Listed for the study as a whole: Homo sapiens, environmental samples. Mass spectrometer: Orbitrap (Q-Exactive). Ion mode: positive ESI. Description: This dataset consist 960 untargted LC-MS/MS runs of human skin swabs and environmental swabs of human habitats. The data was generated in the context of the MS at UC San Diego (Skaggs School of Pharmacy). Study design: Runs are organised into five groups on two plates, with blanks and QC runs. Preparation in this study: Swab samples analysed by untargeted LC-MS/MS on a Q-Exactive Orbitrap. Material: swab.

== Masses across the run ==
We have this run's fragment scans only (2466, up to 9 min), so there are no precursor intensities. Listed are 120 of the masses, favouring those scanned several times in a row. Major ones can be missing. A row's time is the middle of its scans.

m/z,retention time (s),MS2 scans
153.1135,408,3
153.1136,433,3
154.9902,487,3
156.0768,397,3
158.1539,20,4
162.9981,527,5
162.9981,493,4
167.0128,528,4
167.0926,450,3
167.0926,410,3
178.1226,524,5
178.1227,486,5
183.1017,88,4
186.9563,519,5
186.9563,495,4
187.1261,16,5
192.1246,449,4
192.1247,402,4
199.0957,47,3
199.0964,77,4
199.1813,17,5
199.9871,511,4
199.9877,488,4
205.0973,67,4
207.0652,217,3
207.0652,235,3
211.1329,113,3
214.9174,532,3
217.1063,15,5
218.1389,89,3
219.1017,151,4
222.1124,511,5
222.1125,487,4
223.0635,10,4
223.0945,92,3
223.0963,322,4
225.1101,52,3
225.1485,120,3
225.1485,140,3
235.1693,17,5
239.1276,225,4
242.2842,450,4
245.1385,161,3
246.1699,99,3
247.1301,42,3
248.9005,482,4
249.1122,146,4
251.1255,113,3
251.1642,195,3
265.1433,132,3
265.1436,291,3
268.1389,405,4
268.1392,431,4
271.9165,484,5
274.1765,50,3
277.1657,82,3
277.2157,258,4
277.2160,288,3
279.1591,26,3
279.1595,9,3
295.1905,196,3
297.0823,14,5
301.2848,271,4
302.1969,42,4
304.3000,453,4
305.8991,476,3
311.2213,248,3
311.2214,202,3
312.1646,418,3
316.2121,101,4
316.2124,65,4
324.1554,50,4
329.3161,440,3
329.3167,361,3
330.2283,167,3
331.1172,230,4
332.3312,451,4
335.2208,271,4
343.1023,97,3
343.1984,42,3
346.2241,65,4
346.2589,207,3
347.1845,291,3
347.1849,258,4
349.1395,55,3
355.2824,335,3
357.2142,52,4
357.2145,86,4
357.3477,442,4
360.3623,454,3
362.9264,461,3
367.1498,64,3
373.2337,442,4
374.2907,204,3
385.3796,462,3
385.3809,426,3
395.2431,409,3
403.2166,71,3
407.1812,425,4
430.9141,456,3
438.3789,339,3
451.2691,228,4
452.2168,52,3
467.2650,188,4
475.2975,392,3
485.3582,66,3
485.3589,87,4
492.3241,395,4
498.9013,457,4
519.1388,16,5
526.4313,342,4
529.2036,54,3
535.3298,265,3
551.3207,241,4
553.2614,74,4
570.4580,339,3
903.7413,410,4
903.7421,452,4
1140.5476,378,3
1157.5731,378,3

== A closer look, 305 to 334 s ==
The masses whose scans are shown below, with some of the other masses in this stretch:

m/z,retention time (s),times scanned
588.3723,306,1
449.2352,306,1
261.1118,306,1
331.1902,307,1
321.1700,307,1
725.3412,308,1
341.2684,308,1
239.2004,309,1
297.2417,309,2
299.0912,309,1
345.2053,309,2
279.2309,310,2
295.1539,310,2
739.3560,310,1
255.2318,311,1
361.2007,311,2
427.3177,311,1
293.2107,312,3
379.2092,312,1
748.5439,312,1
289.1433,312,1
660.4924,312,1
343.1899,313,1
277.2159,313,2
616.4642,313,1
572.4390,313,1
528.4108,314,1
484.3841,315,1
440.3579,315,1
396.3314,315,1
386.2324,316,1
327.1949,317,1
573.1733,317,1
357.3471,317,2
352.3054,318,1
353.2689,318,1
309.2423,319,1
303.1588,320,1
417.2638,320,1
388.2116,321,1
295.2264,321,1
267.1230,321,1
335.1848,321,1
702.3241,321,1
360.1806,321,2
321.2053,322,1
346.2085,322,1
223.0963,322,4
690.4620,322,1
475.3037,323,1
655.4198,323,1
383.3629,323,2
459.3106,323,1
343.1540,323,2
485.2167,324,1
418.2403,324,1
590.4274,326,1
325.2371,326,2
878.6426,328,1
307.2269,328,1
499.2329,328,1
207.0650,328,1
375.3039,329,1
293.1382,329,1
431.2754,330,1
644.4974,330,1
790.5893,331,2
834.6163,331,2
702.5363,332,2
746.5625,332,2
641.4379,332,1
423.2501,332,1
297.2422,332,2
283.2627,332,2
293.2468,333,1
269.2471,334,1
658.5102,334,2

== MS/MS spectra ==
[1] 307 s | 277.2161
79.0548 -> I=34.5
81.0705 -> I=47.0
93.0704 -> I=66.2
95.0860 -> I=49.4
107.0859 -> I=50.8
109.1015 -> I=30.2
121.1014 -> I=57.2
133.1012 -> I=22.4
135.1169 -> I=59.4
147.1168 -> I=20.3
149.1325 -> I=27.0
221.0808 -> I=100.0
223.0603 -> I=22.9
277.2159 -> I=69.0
Composition C18H29O2+; not identified further.
Annotated peaks: 79.0548: C6H7+ (loss of C12H22O2) | 81.0705: C6H9+ (loss of C12H20O2) | 93.0704: C7H9+ (loss of C11H20O2) | 95.0860: C7H11+ (loss of C11H18O2) | 107.0859: C8H11+ (loss of C10H18O2) | 109.1015: C8H13+ (loss of C10H16O2) | 135.1169: C10H15+ (loss of C8H14O2) | 147.1168: C11H15+ (loss of C7H14O2) | 149.1325: C11H17+ (loss of C7H12O2) | 277.2159: C18H29O2+ (precursor)

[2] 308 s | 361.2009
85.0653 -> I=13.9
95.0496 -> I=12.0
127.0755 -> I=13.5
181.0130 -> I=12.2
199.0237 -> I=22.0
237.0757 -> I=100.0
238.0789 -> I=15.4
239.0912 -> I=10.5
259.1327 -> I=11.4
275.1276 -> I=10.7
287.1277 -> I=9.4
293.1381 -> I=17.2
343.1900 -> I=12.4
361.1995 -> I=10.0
Composition C21H29O5+; not identified further.
Annotated peaks: 85.0653: C5H9O+ | 95.0496: C6H7O+ | 127.0755: C7H11O2+ | 181.0130: C8H5O5+ (loss of C13H24) | 237.0757: C12H13O5+ (loss of C9H16) | 239.0912: C12H15O5+ (loss of C9H14) | 259.1327: C16H19O3+ (loss of C5H10O2) | 275.1276: C16H19O4+ (loss of C5H10O) | 287.1277: C17H19O4+ (loss of C4H10O) | 293.1381: C16H21O5+ (loss of C5H8) | 343.1900: C21H27O4+ (loss of H2O) | 361.1995: C21H29O5+ (precursor)

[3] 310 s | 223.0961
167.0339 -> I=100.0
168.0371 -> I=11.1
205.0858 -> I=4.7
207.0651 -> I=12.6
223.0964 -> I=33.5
C12H15O4+; most likely C12H14O4 as [M+H]+. No structure assigned.
Annotated peaks: 167.0339: C8H7O4+ (loss of C4H8) | 205.0858: C12H13O3+ (loss of H2O) | 207.0651: C11H11O4+ (loss of CH4) | 223.0964: C12H15O4+ (precursor)

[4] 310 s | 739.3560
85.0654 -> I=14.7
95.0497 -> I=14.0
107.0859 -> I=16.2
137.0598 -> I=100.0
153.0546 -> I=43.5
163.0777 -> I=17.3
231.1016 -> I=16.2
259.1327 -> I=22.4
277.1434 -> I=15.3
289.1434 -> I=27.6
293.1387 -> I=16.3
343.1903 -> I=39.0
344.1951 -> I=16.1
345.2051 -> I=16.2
By mass alone: 153.0546 C8H9O3+, 107.0859 C8H11+, 95.0497 C6H7O+, 85.0654 C5H9O+. No confident formula. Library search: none.

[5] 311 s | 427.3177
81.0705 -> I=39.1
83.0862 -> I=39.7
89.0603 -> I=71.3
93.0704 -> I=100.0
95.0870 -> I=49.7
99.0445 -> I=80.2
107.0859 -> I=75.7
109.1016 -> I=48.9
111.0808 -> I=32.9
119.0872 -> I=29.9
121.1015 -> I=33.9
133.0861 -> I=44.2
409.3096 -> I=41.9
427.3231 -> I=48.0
By mass alone: 111.0808 C7H11O+, 109.1016 C8H13+, 107.0859 C8H11+, 99.0445 C5H7O2+, 93.0704 C7H9+, 89.0603 C4H9O2+, 83.0862 C6H11+, 81.0705 C6H9+. Commonly read as 89.0603 (polyethylene glycol unit), though other structures fit. Tentative formulas, best first: C23H43N2O5+, score 0.38. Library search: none.

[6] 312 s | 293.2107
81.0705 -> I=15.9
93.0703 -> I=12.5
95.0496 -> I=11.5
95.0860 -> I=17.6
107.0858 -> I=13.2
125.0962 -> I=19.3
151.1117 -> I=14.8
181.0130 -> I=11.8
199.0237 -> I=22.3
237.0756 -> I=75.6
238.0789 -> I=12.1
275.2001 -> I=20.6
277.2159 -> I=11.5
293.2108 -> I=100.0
Composition C18H29O3+; not identified further.
Annotated peaks: 81.0705: C6H9+ | 93.0703: C7H9+ | 95.0496: C6H7O+ (loss of C12H22O2) | 95.0860: C7H11+ (loss of C11H18O3) | 107.0858: C8H11+ (loss of C10H18O3) | 151.1117: C10H15O+ (loss of C8H14O2) | 275.2001: C18H27O2+ (loss of H2O) | 293.2108: C18H29O3+ (precursor)
Structure candidates for C18H28O3 [M+H]+, most likely first: 0.05 etherolenic acid, CCC=CC=COC=CC=CCCCCCCCC(=O)O | 0.04 12,13(S)-EOTrE, CCC=CCC1OC1=CC=CCCCCCCCC(=O)O | 0.03 colnelenic acid, CCC=CCC=CC=COC=CCCCCCCC(=O)O | 0.88 something else

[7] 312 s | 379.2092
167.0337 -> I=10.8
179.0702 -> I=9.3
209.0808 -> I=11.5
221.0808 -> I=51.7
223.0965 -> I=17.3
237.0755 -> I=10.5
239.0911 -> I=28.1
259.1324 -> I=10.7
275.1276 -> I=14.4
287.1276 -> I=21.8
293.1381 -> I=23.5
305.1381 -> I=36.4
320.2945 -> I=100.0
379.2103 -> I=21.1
Best ion formula, uncertain: C19H32NaO6+. This ion alone may not settle the call.

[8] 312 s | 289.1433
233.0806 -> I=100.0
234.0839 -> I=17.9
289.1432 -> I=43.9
Composition C17H21O4+; not identified further.
Annotated peaks: 233.0806: C13H13O4+ (loss of C4H8) | 289.1432: C17H21O4+ (precursor)

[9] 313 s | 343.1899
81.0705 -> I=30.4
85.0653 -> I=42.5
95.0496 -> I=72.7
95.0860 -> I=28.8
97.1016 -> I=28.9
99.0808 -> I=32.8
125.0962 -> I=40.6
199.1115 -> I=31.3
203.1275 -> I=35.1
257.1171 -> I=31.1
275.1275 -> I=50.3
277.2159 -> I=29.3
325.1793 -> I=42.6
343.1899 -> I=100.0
Composition C21H27O4+; not identified further.
Annotated peaks: 81.0705: C6H9+ | 85.0653: C5H9O+ | 95.0496: C6H7O+ | 95.0860: C7H11+ | 97.1016: C7H13+ | 99.0808: C6H11O+ | 199.1115: C14H15O+ (loss of C7H12O3) | 203.1275: C10H19O4+ (loss of C11H8) | 257.1171: C16H17O3+ (loss of C5H10O) | 275.1275: C16H19O4+ (loss of C5H8) | 325.1793: C21H25O3+ (loss of H2O) | 343.1899: C21H27O4+ (precursor)

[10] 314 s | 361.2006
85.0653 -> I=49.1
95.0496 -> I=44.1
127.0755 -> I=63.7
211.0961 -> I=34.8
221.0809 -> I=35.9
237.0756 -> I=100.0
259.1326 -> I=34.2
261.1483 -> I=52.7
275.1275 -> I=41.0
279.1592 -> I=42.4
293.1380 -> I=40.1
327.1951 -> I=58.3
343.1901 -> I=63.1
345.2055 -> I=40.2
Composition C21H29O5+; not identified further.
Annotated peaks: 85.0653: C5H9O+ | 95.0496: C6H7O+ | 127.0755: C7H11O2+ | 211.0961: C11H15O4+ (loss of C10H14O) | 221.0809: C12H13O4+ (loss of C9H16O) | 237.0756: C12H13O5+ (loss of C9H16) | 259.1326: C16H19O3+ (loss of C5H10O2) | 261.1483: C16H21O3+ (loss of C5H8O2) | 275.1275: C16H19O4+ (loss of C5H10O) | 279.1592: C16H23O4+ (loss of C5H6O) | 293.1380: C16H21O5+ (loss of C5H8) | 343.1901: C21H27O4+ (loss of H2O)

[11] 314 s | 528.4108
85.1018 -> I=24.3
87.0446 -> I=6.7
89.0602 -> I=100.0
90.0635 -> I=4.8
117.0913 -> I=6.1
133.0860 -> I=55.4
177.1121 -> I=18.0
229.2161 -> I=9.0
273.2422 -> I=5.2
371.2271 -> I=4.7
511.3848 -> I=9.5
C26H58NO9+; most likely C26H54O9 as [M+NH4]+. No structure assigned.
Annotated peaks: 85.1018: C6H13+ | 87.0446: C4H7O2+ | 89.0602: C4H9O2+ | 117.0913: C6H13O2+ | 177.1121: C8H17O4+ | 229.2161: C14H29O2+ | 273.2422: C16H33O3+ | 371.2271: C16H35O9+ (loss of C10H23N) | 511.3848: C26H55O9+ (loss of NH3)
Structure candidates for C26H54O9 [M+NH4]+, most likely first: 0.46 CCCCCCCCCCOCCOCCOCCOCCOCCOCCOCCOCCO | 0.05 CC(C)CCCCCCCOCCOCCOCCOCCOCCOCCOCCOCCO | 0.49 something else

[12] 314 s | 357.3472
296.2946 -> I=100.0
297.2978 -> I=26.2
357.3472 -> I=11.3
Tentatively 3-(hexadecanoylamino)-N,N-dimethylpropan-1-amine oxide, CCCCCCCCCCCCCCCC(=O)NCCC[N+](C)(C)[O-] or a related isomer (C21H44N2O2, [M+H]+).
Annotated peaks: 296.2946: C19H38NO+ (loss of C2H7NO) | 357.3472: C21H45N2O2+ (precursor)
Structure candidates for C21H44N2O2 [M+H]+, most likely first: 0.50 3-(hexadecanoylamino)-N,N-dimethylpropan-1-amine oxide, CCCCCCCCCCCCCCCC(=O)NCCC[N+](C)(C)[O-] | 0.50 something else

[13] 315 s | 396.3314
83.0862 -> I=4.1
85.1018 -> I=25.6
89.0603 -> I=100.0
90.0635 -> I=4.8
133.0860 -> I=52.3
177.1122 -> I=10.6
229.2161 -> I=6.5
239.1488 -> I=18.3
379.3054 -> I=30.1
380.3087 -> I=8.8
C20H46NO6+; most likely C20H42O6 as [M+NH4]+. No structure assigned.
Annotated peaks: 83.0862: C6H11+ | 85.1018: C6H13+ | 89.0603: C4H9O2+ | 177.1122: C8H17O4+ | 239.1488: C10H23O6+ (loss of C10H23N) | 379.3054: C20H43O6+ (loss of NH3)
Structure candidates for C20H42O6 [M+NH4]+, most likely first: 0.52 2-[2-[2-[2-(2-decoxyethoxy)ethoxy]ethoxy]ethoxy]ethanol, CCCCCCCCCCOCCOCCOCCOCCOCCO | 0.06 CCCCC(C)CCCCOCCOCCOCCOCCOCCO | 0.05 CCCCCCC(C)CCOCCOCCOCCOCCOCCO | 0.04 CC(C)CCCCCCCOCCOCCOCCOCCOCCO | 0.04 CCCCCC(C)CCCOCCOCCOCCOCCOCCO | 0.29 something else

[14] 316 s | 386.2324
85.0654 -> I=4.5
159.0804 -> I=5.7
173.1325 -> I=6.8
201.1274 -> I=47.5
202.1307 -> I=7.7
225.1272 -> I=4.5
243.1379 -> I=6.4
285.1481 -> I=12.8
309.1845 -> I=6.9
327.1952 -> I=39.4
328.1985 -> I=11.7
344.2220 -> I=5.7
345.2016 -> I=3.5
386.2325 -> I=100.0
Composition C23H32NO4+; not identified further.
Annotated peaks: 85.0654: C5H9O+ | 159.0804: C11H11O+ | 173.1325: C13H17+ | 201.1274: C14H17O+ (loss of C9H15NO3) | 225.1272: C16H17O+ (loss of C7H15NO3) | 243.1379: C16H19O2+ (loss of C7H13NO2) | 285.1481: C18H21O3+ (loss of C5H11NO) | 309.1845: C21H25O2+ (loss of C2H7NO2) | 327.1952: C21H27O3+ (loss of C2H5NO) | 344.2220: C21H30NO3+ (loss of C2H2O) | 386.2325: C23H32NO4+ (precursor)

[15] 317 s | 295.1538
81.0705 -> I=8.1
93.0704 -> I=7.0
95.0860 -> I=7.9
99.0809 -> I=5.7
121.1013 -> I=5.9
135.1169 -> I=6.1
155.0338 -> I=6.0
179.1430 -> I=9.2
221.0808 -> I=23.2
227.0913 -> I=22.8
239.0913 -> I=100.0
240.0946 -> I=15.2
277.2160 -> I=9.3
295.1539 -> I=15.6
Losses from the precursor: C4H8 to 239.0913, C5H8 to 227.0913. Tentative formulas, best first: C16H23O5+, score 0.89. Top candidate: [M+H]+ of C16H22O5. Under C16H23O5+: fragments: 239.0913 C12H15O5+, 227.0913 C11H15O5+, 221.0808 C12H13O4+, 179.1430 C12H19O+, 155.0338 C7H7O4+, 135.1169 C10H15+, 99.0809 C6H11O+, 95.0860 C7H11+, 93.0704 C7H9+, 81.0705 C6H9+. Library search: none.

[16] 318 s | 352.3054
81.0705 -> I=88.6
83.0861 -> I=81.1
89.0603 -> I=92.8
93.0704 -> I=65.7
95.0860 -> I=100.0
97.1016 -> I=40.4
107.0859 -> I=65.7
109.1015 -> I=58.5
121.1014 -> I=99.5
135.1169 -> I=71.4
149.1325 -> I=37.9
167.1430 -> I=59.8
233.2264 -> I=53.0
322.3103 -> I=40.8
C18H42NO5+; most likely C18H38O5 as [M+NH4]+. No structure assigned.
Annotated peaks: 81.0705: C6H9+ | 83.0861: C6H11+ | 93.0704: C7H9+ | 95.0860: C7H11+ | 97.1016: C7H13+ | 107.0859: C8H11+ | 109.1015: C8H13+ | 135.1169: C10H15+ | 149.1325: C11H17+ | 167.1430: C11H19O+ | 233.2264: C17H29+

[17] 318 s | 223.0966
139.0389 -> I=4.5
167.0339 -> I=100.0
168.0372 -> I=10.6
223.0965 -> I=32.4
Composition C12H15O4+; not identified further.
Annotated peaks: 139.0389: C7H7O3+ (loss of C5H8O) | 167.0339: C8H7O4+ (loss of C4H8) | 223.0965: C12H15O4+ (precursor)

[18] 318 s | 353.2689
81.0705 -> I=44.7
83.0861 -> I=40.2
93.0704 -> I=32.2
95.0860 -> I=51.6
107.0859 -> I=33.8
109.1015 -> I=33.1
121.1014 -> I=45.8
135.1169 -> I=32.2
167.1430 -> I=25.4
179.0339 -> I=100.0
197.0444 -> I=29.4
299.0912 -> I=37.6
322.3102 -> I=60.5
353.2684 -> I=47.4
Composition C21H37O4+; not identified further.
Annotated peaks: 81.0705: C6H9+ | 83.0861: C6H11+ | 93.0704: C7H9+ | 95.0860: C7H11+ | 107.0859: C8H11+ | 109.1015: C8H13+ | 135.1169: C10H15+ | 167.1430: C11H19O+ (loss of C10H18O3) | 353.2684: C21H37O4+ (precursor)

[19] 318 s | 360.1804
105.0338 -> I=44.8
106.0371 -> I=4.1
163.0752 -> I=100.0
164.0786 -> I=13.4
[M+NH4]+ of C20H22O5; best candidate, uncertain: Di(propylene glycol) dibenzoate, CC(COCC(C)OC(=O)c1ccccc1)OC(=O)c1ccccc1. Likely class: Benzene and substituted derivatives.
Annotated peaks: 105.0338: C7H5O+ | 163.0752: C10H11O2+ (loss of C10H15NO3)
Structure candidates for C20H22O5 [M+NH4]+, most likely first: 0.63 Di(propylene glycol) dibenzoate, CC(COCC(C)OC(=O)c1ccccc1)OC(=O)c1ccccc1 | 0.14 2-(2-benzoyloxypropoxy)propyl benzoate, CC(COC(=O)c1ccccc1)OCC(C)OC(=O)c1ccccc1 | 0.06 2-(1-benzoyloxypropan-2-yloxy)propyl benzoate, CC(COC(=O)c1ccccc1)OC(C)COC(=O)c1ccccc1 | 0.04 3-(3-benzoyloxypropoxy)propyl benzoate, O=C(OCCCOCCCOC(=O)c1ccccc1)c1ccccc1 | 0.13 something else

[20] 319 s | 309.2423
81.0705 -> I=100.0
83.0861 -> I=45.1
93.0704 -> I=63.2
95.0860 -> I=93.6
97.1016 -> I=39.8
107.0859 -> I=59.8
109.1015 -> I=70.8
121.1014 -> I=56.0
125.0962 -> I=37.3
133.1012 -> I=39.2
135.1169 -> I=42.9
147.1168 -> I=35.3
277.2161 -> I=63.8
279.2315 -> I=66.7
A weak lead: MG 16:2, C19H34O4, [M+H-H2O]+.
Annotated peaks: 81.0705: C6H9+ | 83.0861: C6H11+ | 93.0704: C7H9+ | 95.0860: C7H11+ | 97.1016: C7H13+ | 107.0859: C8H11+ | 109.1015: C8H13+ | 135.1169: C10H15+ (loss of C9H18O3) | 147.1168: C11H15+ (loss of C8H18O3) | 277.2161: C18H29O2+ (loss of CH4O) | 279.2315: C18H31O2+ (loss of CH2O)

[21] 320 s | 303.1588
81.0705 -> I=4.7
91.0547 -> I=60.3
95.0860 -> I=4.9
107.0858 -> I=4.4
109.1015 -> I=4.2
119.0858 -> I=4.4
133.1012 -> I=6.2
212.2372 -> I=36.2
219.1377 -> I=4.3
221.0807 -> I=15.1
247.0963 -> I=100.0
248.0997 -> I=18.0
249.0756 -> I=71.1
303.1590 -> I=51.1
Best ion formula, uncertain: C18H23O4+.
Annotated peaks: 81.0705: C6H9+ | 91.0547: C7H7+ | 95.0860: C7H11+ | 107.0858: C8H11+ (loss of C10H12O4) | 109.1015: C8H13+ (loss of C10H10O4) | 119.0858: C9H11+ (loss of C9H12O4) | 219.1377: C14H19O2+ (loss of C4H4O2) | 221.0807: C12H13O4+ (loss of C6H10) | 247.0963: C14H15O4+ (loss of C4H8) | 303.1590: C18H23O4+ (precursor)

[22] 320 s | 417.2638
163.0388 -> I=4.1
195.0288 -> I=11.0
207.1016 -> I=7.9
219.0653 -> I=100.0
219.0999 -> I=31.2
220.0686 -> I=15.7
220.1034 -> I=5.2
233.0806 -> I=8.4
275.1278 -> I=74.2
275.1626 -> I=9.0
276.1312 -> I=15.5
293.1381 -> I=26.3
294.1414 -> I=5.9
C25H37O5+; most likely C25H36O5 as [M+H]+. No structure assigned.
Annotated peaks: 163.0388: C9H7O3+ | 195.0288: C9H7O5+ | 207.1016: C12H15O3+ | 219.0653: C12H11O4+ (loss of C13H26O) | 233.0806: C13H13O4+ (loss of C12H24O) | 275.1278: C16H19O4+ (loss of C9H18O) | 293.1381: C16H21O5+ (loss of C9H16)

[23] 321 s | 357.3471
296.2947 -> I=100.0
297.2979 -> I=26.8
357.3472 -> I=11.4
C21H45N2O2+; most likely C21H44N2O2 as [M+H]+. No structure assigned.
Annotated peaks: 296.2947: C19H38NO+ (loss of C2H7NO) | 357.3472: C21H45N2O2+ (precursor)
Structure candidates for C21H44N2O2 [M+H]+, most likely first: 0.26 3-(hexadecanoylamino)-N,N-dimethylpropan-1-amine oxide, CCCCCCCCCCCCCCCC(=O)NCCC[N+](C)(C)[O-] | 0.03 N-[3-(2-hydroxyethylamino)propyl]hexadecanamide, CCCCCCCCCCCCCCCC(=O)NCCCNCCO | 0.71 something else

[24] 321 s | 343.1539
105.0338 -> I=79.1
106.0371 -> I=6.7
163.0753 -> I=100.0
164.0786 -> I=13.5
Elutes with scan 19, and the two masses fit one molecule, C20H22O5, as [M+NH4]+ there and [M+H]+ here. [M+H]+ of C20H22O5; best candidate, uncertain: Di(propylene glycol) dibenzoate, CC(COCC(C)OC(=O)c1ccccc1)OC(=O)c1ccccc1. Likely class: Benzene and substituted derivatives.
Annotated peaks: 105.0338: C7H5O+ | 163.0753: C10H11O2+ (loss of C10H12O3)
Structure candidates for C20H22O5 [M+H]+, most likely first: 0.61 Di(propylene glycol) dibenzoate, CC(COCC(C)OC(=O)c1ccccc1)OC(=O)c1ccccc1 | 0.11 2-(2-benzoyloxypropoxy)propyl benzoate, CC(COC(=O)c1ccccc1)OCC(C)OC(=O)c1ccccc1 | 0.10 3-(3-benzoyloxypropoxy)propyl benzoate, O=C(OCCCOCCCOC(=O)c1ccccc1)c1ccccc1 | 0.09 2-(1-benzoyloxypropan-2-yloxy)propyl benzoate, CC(COC(=O)c1ccccc1)OC(C)COC(=O)c1ccccc1 | 0.09 something else

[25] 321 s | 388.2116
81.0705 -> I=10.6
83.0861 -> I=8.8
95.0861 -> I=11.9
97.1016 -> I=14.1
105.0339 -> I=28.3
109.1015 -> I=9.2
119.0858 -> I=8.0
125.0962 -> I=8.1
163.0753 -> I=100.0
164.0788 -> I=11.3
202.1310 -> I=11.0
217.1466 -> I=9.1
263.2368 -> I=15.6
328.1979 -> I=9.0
Composition C22H30NO5+; not identified further.
Annotated peaks: 81.0705: C6H9+ | 83.0861: C6H11+ | 95.0861: C7H11+ | 97.1016: C7H13+ | 105.0339: C7H5O+ | 109.1015: C8H13+ | 119.0858: C9H11+ | 163.0753: C10H11O2+

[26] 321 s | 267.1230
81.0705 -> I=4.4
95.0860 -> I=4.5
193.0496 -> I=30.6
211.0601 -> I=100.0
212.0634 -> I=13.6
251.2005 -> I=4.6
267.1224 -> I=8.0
C14H19O5+; most likely C14H18O5 as [M+H]+. No structure assigned.
Annotated peaks: 81.0705: C6H9+ (loss of C8H10O5) | 95.0860: C7H11+ (loss of C7H8O5) | 193.0496: C10H9O4+ (loss of C4H10O) | 211.0601: C10H11O5+ (loss of C4H8) | 267.1224: C14H19O5+ (precursor)

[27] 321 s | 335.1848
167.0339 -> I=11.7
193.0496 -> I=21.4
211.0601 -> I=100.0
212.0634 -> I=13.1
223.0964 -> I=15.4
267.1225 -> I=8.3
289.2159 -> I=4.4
Composition C19H27O5+; not identified further.
Annotated peaks: 167.0339: C8H7O4+ (loss of C11H20O) | 193.0496: C10H9O4+ (loss of C9H18O) | 211.0601: C10H11O5+ (loss of C9H16) | 223.0964: C12H15O4+ (loss of C7H12O) | 267.1225: C14H19O5+ (loss of C5H8)

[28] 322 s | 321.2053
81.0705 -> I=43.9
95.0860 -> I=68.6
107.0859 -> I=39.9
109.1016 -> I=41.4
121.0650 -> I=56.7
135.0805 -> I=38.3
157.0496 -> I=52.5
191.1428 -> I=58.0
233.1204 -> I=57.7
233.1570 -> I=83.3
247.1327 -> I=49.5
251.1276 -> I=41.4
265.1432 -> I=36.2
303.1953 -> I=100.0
Losses from the precursor: H2O to 303.1953, C4H8 to 265.1432. By mass alone: 121.0650 C8H9O+, 109.1016 C8H13+, 107.0859 C8H11+, 95.0860 C7H11+, 81.0705 C6H9+. No confident formula. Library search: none.

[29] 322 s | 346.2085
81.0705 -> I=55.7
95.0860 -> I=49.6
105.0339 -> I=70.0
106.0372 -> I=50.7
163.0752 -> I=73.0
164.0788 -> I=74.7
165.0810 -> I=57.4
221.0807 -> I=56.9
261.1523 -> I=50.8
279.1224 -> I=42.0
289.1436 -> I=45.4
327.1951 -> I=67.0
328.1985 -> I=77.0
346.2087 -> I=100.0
Losses from the precursor: H2O to 328.1985. By mass alone: 95.0860 C7H11+, 81.0705 C6H9+. No confident formula. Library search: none.

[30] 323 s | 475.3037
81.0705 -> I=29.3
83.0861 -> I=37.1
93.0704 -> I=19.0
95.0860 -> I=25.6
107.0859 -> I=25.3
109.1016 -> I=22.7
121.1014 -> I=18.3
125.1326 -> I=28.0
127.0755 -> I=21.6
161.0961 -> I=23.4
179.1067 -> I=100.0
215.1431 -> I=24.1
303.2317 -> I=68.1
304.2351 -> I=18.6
By mass alone: 127.0755 C7H11O2+, 125.1326 C9H17+, 109.1016 C8H13+, 107.0859 C8H11+, 95.0860 C7H11+, 93.0704 C7H9+, 83.0861 C6H11+, 81.0705 C6H9+. Tentative formulas, best first: C28H43O6+, score 0.27; C26H44NaO6+, score 0.12. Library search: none.

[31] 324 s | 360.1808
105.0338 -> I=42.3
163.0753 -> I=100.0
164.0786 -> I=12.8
[M+NH4]+ of C20H22O5; best candidate, uncertain: Di(propylene glycol) dibenzoate, CC(COCC(C)OC(=O)c1ccccc1)OC(=O)c1ccccc1. Likely class: Benzene and substituted derivatives.
Annotated peaks: 105.0338: C7H5O+ | 163.0753: C10H11O2+ (loss of C10H15NO3)
Structure candidates for C20H22O5 [M+NH4]+, most likely first: 0.63 Di(propylene glycol) dibenzoate, CC(COCC(C)OC(=O)c1ccccc1)OC(=O)c1ccccc1 | 0.14 2-(2-benzoyloxypropoxy)propyl benzoate, CC(COC(=O)c1ccccc1)OCC(C)OC(=O)c1ccccc1 | 0.06 2-(1-benzoyloxypropan-2-yloxy)propyl benzoate, CC(COC(=O)c1ccccc1)OC(C)COC(=O)c1ccccc1 | 0.04 3-(3-benzoyloxypropoxy)propyl benzoate, O=C(OCCCOCCCOC(=O)c1ccccc1)c1ccccc1 | 0.13 something else

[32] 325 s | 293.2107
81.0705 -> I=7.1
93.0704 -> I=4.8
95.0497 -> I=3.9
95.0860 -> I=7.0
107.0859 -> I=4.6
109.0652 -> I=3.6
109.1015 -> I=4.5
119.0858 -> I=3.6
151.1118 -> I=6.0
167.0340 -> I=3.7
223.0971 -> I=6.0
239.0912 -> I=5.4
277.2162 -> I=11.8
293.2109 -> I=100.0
Composition C18H29O3+; not identified further. Likely class: Fatty Acyls.
Annotated peaks: 81.0705: C6H9+ | 93.0704: C7H9+ | 95.0497: C6H7O+ (loss of C12H22O2) | 95.0860: C7H11+ (loss of C11H18O3) | 107.0859: C8H11+ (loss of C10H18O3) | 109.0652: C7H9O+ (loss of C11H20O2) | 109.1015: C8H13+ (loss of C10H16O3) | 119.0858: C9H11+ (loss of C9H18O3) | 151.1118: C10H15O+ (loss of C8H14O2) | 293.2109: C18H29O3+ (precursor)

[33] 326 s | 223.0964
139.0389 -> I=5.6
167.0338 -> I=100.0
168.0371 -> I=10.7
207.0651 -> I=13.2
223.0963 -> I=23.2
Composition C12H15O4+; not identified further. May be an in-source fragment.
Annotated peaks: 139.0389: C7H7O3+ (loss of C5H8O) | 167.0338: C8H7O4+ (loss of C4H8) | 207.0651: C11H11O4+ (loss of CH4) | 223.0963: C12H15O4+ (precursor)

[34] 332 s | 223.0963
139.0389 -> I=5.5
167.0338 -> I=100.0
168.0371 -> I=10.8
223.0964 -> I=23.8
C12H15O4+; most likely C12H14O4 as [M+H]+. No structure assigned.
Annotated peaks: 139.0389: C7H7O3+ (loss of C5H8O) | 167.0338: C8H7O4+ (loss of C4H8) | 223.0964: C12H15O4+ (precursor)

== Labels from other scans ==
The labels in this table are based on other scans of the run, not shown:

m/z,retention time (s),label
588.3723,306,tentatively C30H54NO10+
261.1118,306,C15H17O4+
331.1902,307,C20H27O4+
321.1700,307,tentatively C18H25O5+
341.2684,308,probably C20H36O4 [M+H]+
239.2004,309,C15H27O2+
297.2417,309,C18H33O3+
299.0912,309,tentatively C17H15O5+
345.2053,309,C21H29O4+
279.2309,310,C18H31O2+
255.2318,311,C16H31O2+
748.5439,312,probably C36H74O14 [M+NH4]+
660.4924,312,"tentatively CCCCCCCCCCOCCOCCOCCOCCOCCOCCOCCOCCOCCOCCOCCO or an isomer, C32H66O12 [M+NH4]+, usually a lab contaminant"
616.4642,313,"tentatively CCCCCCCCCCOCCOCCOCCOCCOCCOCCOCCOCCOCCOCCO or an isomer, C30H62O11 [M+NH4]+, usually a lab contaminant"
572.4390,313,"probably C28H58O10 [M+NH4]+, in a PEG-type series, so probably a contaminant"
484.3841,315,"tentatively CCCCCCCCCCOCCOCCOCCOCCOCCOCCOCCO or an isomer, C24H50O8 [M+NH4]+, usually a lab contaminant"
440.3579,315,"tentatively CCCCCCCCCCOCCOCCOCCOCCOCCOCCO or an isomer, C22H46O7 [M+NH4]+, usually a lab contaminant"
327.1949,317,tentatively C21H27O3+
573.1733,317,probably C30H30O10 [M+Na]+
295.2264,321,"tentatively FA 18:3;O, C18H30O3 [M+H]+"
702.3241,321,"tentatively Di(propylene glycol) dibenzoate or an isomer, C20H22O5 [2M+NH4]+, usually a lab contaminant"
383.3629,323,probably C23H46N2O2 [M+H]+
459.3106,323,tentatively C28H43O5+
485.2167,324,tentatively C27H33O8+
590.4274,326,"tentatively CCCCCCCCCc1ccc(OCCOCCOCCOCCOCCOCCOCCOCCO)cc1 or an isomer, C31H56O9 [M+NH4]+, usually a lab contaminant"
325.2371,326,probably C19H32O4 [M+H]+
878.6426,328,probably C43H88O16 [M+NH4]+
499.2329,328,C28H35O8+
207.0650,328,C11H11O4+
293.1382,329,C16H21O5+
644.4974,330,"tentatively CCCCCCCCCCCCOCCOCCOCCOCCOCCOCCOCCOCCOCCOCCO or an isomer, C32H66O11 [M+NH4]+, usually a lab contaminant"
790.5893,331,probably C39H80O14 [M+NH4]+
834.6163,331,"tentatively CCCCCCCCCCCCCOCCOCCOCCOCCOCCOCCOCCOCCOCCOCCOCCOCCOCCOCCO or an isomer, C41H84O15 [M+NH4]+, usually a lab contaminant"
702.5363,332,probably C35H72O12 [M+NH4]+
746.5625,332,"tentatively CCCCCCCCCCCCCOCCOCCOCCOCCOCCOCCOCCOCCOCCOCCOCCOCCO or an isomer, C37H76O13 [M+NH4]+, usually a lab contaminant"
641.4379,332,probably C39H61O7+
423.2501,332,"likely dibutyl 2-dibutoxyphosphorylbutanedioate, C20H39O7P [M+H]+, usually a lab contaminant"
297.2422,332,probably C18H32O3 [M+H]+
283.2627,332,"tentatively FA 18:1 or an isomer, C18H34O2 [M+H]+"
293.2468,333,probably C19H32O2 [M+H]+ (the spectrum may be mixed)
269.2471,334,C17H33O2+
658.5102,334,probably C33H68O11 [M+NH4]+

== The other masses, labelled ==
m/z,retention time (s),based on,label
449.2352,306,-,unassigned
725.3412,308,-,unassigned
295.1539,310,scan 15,unassigned
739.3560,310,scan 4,unassigned
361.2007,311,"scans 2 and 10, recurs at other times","C21H29O5+ (perhaps background, or a peak's tail)"
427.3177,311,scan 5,unassigned
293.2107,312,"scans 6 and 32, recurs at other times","C18H29O3+ (perhaps background, or a peak's tail)"
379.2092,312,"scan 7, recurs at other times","tentatively C19H32NaO6+ (perhaps background, or a peak's tail)"
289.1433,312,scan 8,C17H21O4+
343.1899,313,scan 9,C21H27O4+
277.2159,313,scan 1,C18H29O2+
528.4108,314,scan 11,"probably C26H54O9 [M+NH4]+, in a PEG-type series, so probably a contaminant"
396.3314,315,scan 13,"probably C20H42O6 [M+NH4]+, in a PEG-type series, so probably a contaminant"
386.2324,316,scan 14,C23H32NO4+
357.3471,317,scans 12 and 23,"tentatively 3-(hexadecanoylamino)-N,N-dimethylpropan-1-amine oxide or an isomer, C21H44N2O2 [M+H]+, usually a lab contaminant"
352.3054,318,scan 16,"probably C18H38O5 [M+NH4]+, in a PEG-type series, so probably a contaminant"
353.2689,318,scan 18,C21H37O4+
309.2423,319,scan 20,"tentatively MG 16:2, C19H34O4 [M+H-H2O]+"
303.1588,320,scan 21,tentatively C18H23O4+
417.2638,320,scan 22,probably C25H36O5 [M+H]+
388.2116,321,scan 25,C22H30NO5+
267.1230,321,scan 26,probably C14H18O5 [M+H]+
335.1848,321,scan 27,C19H27O5+
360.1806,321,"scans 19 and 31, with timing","probably [M+NH4]+ of the molecule that gives 343.1540 (tentatively Di(propylene glycol) dibenzoate), usually a lab contaminant"
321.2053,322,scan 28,unassigned
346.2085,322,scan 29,unassigned
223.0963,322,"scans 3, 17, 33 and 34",probably C12H14O4 [M+H]+
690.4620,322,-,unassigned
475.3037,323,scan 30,unassigned
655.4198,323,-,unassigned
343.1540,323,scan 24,"tentatively Di(propylene glycol) dibenzoate, C20H22O5 [M+H]+, usually a lab contaminant"
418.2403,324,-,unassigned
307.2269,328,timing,probably [M+H-H2O]+ of the molecule that gives 325.2371 (C19H32O4)
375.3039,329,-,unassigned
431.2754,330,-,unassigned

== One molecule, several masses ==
- At 323 s, 2 masses probably come from one molecule, tentatively Di(propylene glycol) dibenzoate (C20H22O5), usually a lab contaminant: 343.1540 [M+H]+ and 360.1806 [M+NH4]+.
- At 326 s, 2 masses probably come from one molecule, C19H32O4: 325.2371 [M+H]+ and 307.2269 [M+H-H2O]+.